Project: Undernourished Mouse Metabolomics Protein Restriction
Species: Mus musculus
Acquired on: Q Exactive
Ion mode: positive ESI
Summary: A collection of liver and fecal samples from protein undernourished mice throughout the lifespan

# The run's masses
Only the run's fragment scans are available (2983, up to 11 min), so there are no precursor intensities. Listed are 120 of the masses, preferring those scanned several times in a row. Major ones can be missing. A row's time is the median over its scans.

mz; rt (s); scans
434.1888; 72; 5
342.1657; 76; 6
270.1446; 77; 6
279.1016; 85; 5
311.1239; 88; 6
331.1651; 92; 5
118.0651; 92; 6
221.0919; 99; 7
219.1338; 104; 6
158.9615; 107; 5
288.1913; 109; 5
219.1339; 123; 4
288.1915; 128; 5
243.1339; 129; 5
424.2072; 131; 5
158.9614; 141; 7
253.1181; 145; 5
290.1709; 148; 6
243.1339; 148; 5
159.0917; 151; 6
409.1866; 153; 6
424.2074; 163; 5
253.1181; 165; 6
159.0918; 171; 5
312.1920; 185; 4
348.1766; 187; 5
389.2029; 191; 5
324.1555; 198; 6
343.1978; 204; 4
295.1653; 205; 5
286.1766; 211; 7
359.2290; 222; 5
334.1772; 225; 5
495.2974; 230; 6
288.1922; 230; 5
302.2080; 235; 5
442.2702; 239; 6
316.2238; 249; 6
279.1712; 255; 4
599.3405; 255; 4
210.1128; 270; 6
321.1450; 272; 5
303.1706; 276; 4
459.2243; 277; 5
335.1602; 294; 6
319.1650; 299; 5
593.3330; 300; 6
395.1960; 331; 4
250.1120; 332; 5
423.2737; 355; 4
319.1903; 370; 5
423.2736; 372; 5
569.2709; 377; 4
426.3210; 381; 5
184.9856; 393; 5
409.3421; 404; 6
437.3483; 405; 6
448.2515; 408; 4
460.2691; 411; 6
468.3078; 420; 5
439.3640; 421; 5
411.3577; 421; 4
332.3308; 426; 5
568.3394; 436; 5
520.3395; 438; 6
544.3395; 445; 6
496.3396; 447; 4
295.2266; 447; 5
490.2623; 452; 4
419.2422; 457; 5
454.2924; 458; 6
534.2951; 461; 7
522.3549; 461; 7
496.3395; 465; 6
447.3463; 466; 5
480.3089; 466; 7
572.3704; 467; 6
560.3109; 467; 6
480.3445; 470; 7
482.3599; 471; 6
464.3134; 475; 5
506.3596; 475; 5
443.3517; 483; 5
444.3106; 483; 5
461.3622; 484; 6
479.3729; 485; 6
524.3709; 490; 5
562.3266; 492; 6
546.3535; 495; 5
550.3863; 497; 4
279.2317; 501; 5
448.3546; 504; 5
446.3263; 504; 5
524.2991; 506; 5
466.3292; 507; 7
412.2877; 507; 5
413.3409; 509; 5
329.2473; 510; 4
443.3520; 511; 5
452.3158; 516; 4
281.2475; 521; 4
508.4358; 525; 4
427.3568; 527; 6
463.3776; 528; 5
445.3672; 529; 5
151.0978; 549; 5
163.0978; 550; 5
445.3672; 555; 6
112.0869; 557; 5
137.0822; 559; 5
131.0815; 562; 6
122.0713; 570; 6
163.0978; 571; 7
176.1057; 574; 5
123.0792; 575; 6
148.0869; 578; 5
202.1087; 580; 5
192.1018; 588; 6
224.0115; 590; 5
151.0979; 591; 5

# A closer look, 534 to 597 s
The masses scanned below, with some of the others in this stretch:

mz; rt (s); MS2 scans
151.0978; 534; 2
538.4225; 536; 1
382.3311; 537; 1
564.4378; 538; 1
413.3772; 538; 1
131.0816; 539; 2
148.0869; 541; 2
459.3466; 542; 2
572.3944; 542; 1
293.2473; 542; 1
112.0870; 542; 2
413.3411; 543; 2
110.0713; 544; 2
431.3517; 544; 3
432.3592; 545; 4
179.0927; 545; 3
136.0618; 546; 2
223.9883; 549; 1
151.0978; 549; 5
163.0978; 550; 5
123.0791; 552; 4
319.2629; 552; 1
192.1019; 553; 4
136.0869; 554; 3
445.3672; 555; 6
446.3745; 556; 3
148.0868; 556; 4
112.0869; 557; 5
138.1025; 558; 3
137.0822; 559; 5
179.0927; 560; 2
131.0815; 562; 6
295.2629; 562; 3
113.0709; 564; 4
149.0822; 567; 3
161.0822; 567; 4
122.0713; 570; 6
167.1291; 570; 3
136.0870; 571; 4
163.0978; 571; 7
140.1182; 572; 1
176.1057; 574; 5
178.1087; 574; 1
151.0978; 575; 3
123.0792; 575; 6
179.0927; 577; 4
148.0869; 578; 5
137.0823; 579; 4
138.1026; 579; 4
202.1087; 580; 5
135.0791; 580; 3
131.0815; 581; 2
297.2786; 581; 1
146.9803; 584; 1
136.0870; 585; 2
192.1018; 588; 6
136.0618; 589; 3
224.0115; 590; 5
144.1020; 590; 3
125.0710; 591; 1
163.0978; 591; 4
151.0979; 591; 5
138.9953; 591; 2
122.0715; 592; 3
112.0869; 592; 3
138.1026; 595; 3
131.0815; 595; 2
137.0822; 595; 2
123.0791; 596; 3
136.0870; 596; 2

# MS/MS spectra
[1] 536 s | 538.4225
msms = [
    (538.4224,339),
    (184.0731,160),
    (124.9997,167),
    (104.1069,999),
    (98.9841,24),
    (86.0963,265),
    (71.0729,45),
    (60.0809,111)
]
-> Likely formula C28H60NO6P ([M+H]+, ion C28H61NO6P+). (p = 0.88).
Fragment ions:
538.4224 C28H61NO6P+ precursor
184.0731 C5H15NO4P+
124.9997 C2H6O4P+
104.1069 C5H14NO+
86.0963 C5H12N+
60.0809 C3H10N+

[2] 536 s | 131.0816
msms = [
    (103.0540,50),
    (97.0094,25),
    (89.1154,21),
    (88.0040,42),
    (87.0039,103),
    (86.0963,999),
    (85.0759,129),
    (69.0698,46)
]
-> Tentative composition C5H11N2O2+. Much of the strong signal is not assigned to this ion.

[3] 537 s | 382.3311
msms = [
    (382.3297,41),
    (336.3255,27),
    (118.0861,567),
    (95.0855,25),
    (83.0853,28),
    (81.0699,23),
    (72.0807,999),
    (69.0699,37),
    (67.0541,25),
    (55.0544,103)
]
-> Tentatively the lipid FA 18:1 amide of valine (C23H43NO3, [M+H]+). (p = 0.60).
Fragment ions:
382.3297 C23H44NO3+ precursor
118.0861 C5H12NO2+
72.0807 C4H10N+
55.0544 C4H7+

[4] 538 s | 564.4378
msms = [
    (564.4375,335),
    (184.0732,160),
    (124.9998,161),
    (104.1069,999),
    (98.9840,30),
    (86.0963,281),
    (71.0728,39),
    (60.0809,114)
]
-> Likely formula C30H62NO6P ([M+H]+, ion C30H63NO6P+). (p = 0.94). Class: Glycerophospholipids.
Fragment ions:
564.4375 C30H63NO6P+ precursor
184.0732 C5H15NO4P+
124.9998 C2H6O4P+
104.1069 C5H14NO+
86.0963 C5H12N+
60.0809 C3H10N+

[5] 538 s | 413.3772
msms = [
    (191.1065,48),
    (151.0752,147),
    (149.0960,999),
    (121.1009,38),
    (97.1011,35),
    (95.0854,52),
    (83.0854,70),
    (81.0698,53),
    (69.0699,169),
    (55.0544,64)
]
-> Ion formula C29H49O+; adduct and structure open. (p = 0.94). Class: Prenol lipids. A better scan would help confirm this.
Fragment ions:
149.0960 C10H13O+
95.0854 C7H11+
83.0854 C6H11+
81.0698 C6H9+
69.0699 C5H9+
55.0544 C4H7+

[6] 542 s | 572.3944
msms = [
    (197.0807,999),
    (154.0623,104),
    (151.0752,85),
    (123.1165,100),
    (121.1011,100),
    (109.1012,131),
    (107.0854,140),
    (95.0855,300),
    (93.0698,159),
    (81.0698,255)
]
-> Likely formula C34H50O6 ([M+NH4]+, ion C34H54NO6+). (p = 0.84).
Fragment ions:
197.0807 C10H13O4+
154.0623 C8H10O3+•
151.0752 C9H11O2+
123.1165 C9H15+
121.1011 C9H13+
109.1012 C8H13+
107.0854 C8H11+
95.0855 C7H11+
93.0698 C7H9+
81.0698 C6H9+

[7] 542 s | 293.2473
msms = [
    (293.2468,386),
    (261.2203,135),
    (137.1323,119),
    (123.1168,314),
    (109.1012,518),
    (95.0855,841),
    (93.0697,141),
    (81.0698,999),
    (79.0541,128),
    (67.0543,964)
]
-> Tentatively the lipid FA 18:3 methyl ester (C19H32O2, [M+H]+). (p = 0.84).
Fragment ions:
293.2468 C19H33O2+ precursor
261.2203 C18H29O+
137.1323 C10H17+
123.1168 C9H15+
109.1012 C8H13+
95.0855 C7H11+
93.0697 C7H9+
81.0698 C6H9+
79.0541 C6H7+
67.0543 C5H7+

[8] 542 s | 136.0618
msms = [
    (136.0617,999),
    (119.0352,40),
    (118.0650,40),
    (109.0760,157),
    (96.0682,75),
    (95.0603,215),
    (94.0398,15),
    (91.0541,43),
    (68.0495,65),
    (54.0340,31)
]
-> Ion formula C5H6N5+; adduct and structure open.

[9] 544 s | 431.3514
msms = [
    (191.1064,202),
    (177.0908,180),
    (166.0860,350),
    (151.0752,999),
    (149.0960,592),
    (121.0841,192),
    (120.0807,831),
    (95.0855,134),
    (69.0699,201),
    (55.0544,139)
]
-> Fragments with one fitting formula: 149.0960 C10H13O+, 120.0807 C8H10N+, 95.0855 C7H11+, 69.0699 C5H9+, 55.0544 C4H7+. Commonly read as 120.0807 (phenylalanine immonium), though other structures fit.

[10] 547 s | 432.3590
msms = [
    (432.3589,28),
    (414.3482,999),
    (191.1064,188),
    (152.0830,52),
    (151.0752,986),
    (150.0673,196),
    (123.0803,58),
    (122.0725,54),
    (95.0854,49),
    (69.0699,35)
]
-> Mass differences fit H2O to 414.3482. Ranked ion formulas (unconfirmed): C26H46N3O2+, score 0.84. If right, neutral C26H45N3O2, [M+H]+. If C26H46N3O2+: assigned ions: 414.3482 C26H44N3O+, 191.1064 C12H15O2+, 151.0752 C9H11O2+, 123.0803 C8H11O+, 95.0854 C7H11+.

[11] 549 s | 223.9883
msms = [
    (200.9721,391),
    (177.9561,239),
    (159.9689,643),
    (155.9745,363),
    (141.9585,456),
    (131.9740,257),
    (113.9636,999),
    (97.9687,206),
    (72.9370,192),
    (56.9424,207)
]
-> Likely inorganic or metal-containing ion. (p = 0.80)

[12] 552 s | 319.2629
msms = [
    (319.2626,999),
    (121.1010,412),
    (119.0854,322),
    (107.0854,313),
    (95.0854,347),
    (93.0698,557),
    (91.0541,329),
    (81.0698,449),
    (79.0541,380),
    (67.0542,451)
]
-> Tentatively the lipid FA 20:3;O methyl ester (C21H36O3, [M+H-H2O]+). (p = 0.74).
Fragment ions:
319.2626 C21H35O2+ precursor
121.1010 C9H13+
119.0854 C9H11+
107.0854 C8H11+
95.0854 C7H11+
93.0698 C7H9+
91.0541 C7H7+
81.0698 C6H9+
79.0541 C6H7+
67.0542 C5H7+

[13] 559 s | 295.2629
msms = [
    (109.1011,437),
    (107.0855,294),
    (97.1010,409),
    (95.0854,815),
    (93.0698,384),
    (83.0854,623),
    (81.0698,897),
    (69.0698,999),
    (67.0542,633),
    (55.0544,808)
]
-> Tentatively the lipid FA 18:1;O methyl ester (C19H36O3, [M+H-H2O]+). (p = 0.66).
Fragment ions:
109.1011 C8H13+
107.0855 C8H11+
97.1010 C7H13+
95.0854 C7H11+
93.0698 C7H9+
83.0854 C6H11+
81.0698 C6H9+
69.0698 C5H9+
67.0542 C5H7+
55.0544 C4H7+

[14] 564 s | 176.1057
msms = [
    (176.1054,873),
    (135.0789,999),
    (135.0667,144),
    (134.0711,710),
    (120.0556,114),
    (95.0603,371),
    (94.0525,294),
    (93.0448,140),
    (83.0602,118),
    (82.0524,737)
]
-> Fragments with one fitting formula: 135.0667 C6H7N4+, 134.0711 C7H8N3+, 120.0556 C6H6N3+.

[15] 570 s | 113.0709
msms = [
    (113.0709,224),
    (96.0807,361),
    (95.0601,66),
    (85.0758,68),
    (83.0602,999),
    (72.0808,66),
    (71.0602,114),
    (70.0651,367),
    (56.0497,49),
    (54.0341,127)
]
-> Likely formula C5H8N2O ([M+H]+, ion C5H9N2O+). (p = 0.75).
Fragment ions:
113.0709 C5H9N2O+ precursor
95.0601 C5H7N2+
85.0758 C4H9N2+
83.0602 C4H7N2+
71.0602 C3H7N2+
70.0651 C4H8N+
56.0497 C3H6N+
54.0341 C3H4N+

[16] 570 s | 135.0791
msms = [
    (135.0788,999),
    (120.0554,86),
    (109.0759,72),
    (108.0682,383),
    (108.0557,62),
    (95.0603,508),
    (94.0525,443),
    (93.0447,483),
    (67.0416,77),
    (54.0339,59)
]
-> Mass differences fit HCN to 108.0682. Fragments with one fitting formula: 120.0554 C6H6N3+, 108.0557 C5H6N3+, 95.0603 C5H7N2+, 93.0447 C5H5N2+.

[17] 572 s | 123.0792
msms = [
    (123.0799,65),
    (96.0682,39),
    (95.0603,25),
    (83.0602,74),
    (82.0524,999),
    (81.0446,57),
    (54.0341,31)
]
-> Fragments with one fitting formula: 83.0602 C4H7N2+, 81.0446 C4H5N2+.

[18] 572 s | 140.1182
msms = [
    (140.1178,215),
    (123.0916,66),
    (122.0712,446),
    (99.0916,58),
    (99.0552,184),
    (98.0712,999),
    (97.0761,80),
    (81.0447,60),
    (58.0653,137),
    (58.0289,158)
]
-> Likely formula C7H13N3 ([M+H]+, ion C7H14N3+). (p = 0.88).
Fragment ions:
140.1178 C7H14N3+ precursor
123.0916 C7H11N2+
99.0916 C5H11N2+
98.0712 C4H8N3+
97.0761 C5H9N2+
81.0447 C4H5N2+
58.0653 C3H8N+

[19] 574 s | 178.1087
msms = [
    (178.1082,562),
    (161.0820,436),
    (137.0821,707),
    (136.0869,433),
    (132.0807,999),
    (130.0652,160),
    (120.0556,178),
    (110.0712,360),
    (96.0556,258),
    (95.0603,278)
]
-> Ion formula C8H12N5+; adduct and structure open. (p = 1.00).
Fragment ions:
178.1082 C8H12N5+ precursor
161.0820 C8H9N4+
137.0821 C6H9N4+
136.0869 C7H10N3+
120.0556 C6H6N3+
110.0712 C5H8N3+
96.0556 C4H6N3+
95.0603 C5H7N2+

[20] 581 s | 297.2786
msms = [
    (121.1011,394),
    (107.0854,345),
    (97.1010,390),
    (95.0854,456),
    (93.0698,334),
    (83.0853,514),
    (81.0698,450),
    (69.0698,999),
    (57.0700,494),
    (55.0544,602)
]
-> Tentatively the lipid FA 18:1 methyl ester (C19H36O2, [M+H]+). (p = 0.64).
Fragment ions:
121.1011 C9H13+
107.0854 C8H11+
97.1010 C7H13+
95.0854 C7H11+
93.0698 C7H9+
83.0853 C6H11+
81.0698 C6H9+
69.0698 C5H9+
57.0700 C4H9+
55.0544 C4H7+

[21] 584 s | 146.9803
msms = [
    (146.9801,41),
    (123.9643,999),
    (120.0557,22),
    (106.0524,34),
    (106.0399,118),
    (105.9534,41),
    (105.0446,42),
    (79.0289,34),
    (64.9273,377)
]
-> Probably not a sample metabolite as such: magnesium adduct ion, MgC2H4N2O2Cl+. (p = 0.69)

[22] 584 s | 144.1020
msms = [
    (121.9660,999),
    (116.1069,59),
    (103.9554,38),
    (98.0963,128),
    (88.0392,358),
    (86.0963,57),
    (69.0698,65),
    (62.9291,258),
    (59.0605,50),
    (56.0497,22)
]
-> Tentative composition C7H14NO2+. Much of the strong signal is not assigned to this ion.

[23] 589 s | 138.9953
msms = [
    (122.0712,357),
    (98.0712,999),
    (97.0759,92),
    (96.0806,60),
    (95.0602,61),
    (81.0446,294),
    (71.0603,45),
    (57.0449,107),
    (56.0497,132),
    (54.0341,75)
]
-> Probably not a sample metabolite as such: iron adduct ion, FeC4H7N2+. A better scan would help confirm this. (p = 0.89)

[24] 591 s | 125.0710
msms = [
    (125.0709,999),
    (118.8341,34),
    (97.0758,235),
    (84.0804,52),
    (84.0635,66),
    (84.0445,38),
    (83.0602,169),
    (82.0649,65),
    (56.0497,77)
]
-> Likely formula C6H8N2O ([M+H]+, ion C6H9N2O+). (p = 0.74).
Fragment ions:
125.0709 C6H9N2O+ precursor
97.0758 C5H9N2+
84.0445 C4H6NO+
83.0602 C4H7N2+
82.0649 C5H8N+
56.0497 C3H6N+

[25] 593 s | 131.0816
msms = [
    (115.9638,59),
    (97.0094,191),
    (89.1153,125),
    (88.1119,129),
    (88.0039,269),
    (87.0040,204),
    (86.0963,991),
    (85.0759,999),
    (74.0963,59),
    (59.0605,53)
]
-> Tentative composition C5H11N2O2+. Much of the strong signal is not assigned to this ion.

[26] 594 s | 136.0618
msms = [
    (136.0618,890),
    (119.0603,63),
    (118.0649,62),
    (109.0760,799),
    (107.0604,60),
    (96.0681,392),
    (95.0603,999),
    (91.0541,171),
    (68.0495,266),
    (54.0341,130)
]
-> Ion formula C5H6N5+; adduct and structure open.

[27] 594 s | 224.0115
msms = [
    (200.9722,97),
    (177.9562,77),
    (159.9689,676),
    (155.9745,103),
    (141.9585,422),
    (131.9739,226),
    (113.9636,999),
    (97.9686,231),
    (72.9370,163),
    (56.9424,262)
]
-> Likely inorganic or metal-containing ion. (p = 0.80)

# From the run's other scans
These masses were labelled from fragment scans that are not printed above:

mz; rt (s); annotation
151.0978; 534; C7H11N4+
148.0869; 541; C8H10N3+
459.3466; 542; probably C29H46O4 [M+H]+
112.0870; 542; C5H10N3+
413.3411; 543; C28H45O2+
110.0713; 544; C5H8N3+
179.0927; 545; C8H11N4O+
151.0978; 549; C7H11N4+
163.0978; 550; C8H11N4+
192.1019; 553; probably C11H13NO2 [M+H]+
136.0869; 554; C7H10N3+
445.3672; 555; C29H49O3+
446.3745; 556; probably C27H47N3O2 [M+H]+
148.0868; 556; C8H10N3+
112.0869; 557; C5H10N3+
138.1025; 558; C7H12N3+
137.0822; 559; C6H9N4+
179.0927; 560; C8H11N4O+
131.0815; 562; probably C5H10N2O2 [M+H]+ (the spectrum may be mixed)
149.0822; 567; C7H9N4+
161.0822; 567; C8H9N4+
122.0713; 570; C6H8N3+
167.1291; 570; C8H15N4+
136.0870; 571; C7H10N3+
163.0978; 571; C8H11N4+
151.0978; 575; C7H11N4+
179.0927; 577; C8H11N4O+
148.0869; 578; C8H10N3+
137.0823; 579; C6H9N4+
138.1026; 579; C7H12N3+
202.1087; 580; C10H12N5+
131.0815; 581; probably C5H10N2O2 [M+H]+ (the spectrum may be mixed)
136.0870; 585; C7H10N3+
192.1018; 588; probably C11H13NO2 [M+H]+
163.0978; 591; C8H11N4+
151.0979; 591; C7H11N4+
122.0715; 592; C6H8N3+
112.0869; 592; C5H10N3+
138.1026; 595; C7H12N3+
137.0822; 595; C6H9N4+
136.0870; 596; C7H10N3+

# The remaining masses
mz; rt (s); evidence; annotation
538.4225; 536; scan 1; probably C28H60NO6P [M+H]+
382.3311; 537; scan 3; tentatively FA 18:1 amide of valine, C23H43NO3 [M+H]+
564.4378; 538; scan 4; probably C30H62NO6P [M+H]+
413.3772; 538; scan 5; probably C29H49O+
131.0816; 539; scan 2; tentatively C5H11N2O2+ (the spectrum may be mixed)
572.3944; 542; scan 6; probably C34H50O6 [M+NH4]+
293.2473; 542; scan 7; tentatively FA 18:3 methyl ester, C19H32O2 [M+H]+
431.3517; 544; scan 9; no label
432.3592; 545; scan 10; no label
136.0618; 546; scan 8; probably C5H6N5+
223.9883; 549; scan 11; probably an inorganic or metal-containing ion
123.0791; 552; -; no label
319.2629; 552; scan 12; tentatively FA 20:3;O methyl ester, C21H36O3 [M+H-H2O]+
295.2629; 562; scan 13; tentatively FA 18:1;O methyl ester, C19H36O3 [M+H-H2O]+
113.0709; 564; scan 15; probably C5H8N2O [M+H]+
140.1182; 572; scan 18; probably C7H13N3 [M+H]+
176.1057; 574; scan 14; no label
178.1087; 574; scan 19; C8H12N5+
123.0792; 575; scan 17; no label
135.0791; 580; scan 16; no label
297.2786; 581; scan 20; tentatively FA 18:1 methyl ester, C19H36O2 [M+H]+
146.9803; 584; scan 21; probably a magnesium adduct ion
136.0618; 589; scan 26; probably C5H6N5+
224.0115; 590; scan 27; probably an inorganic or metal-containing ion
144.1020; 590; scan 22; tentatively C7H14NO2+ (the spectrum may be mixed)
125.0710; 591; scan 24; probably C6H8N2O [M+H]+
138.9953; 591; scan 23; probably an iron adduct ion
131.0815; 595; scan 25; tentatively C5H11N2O2+ (the spectrum may be mixed)
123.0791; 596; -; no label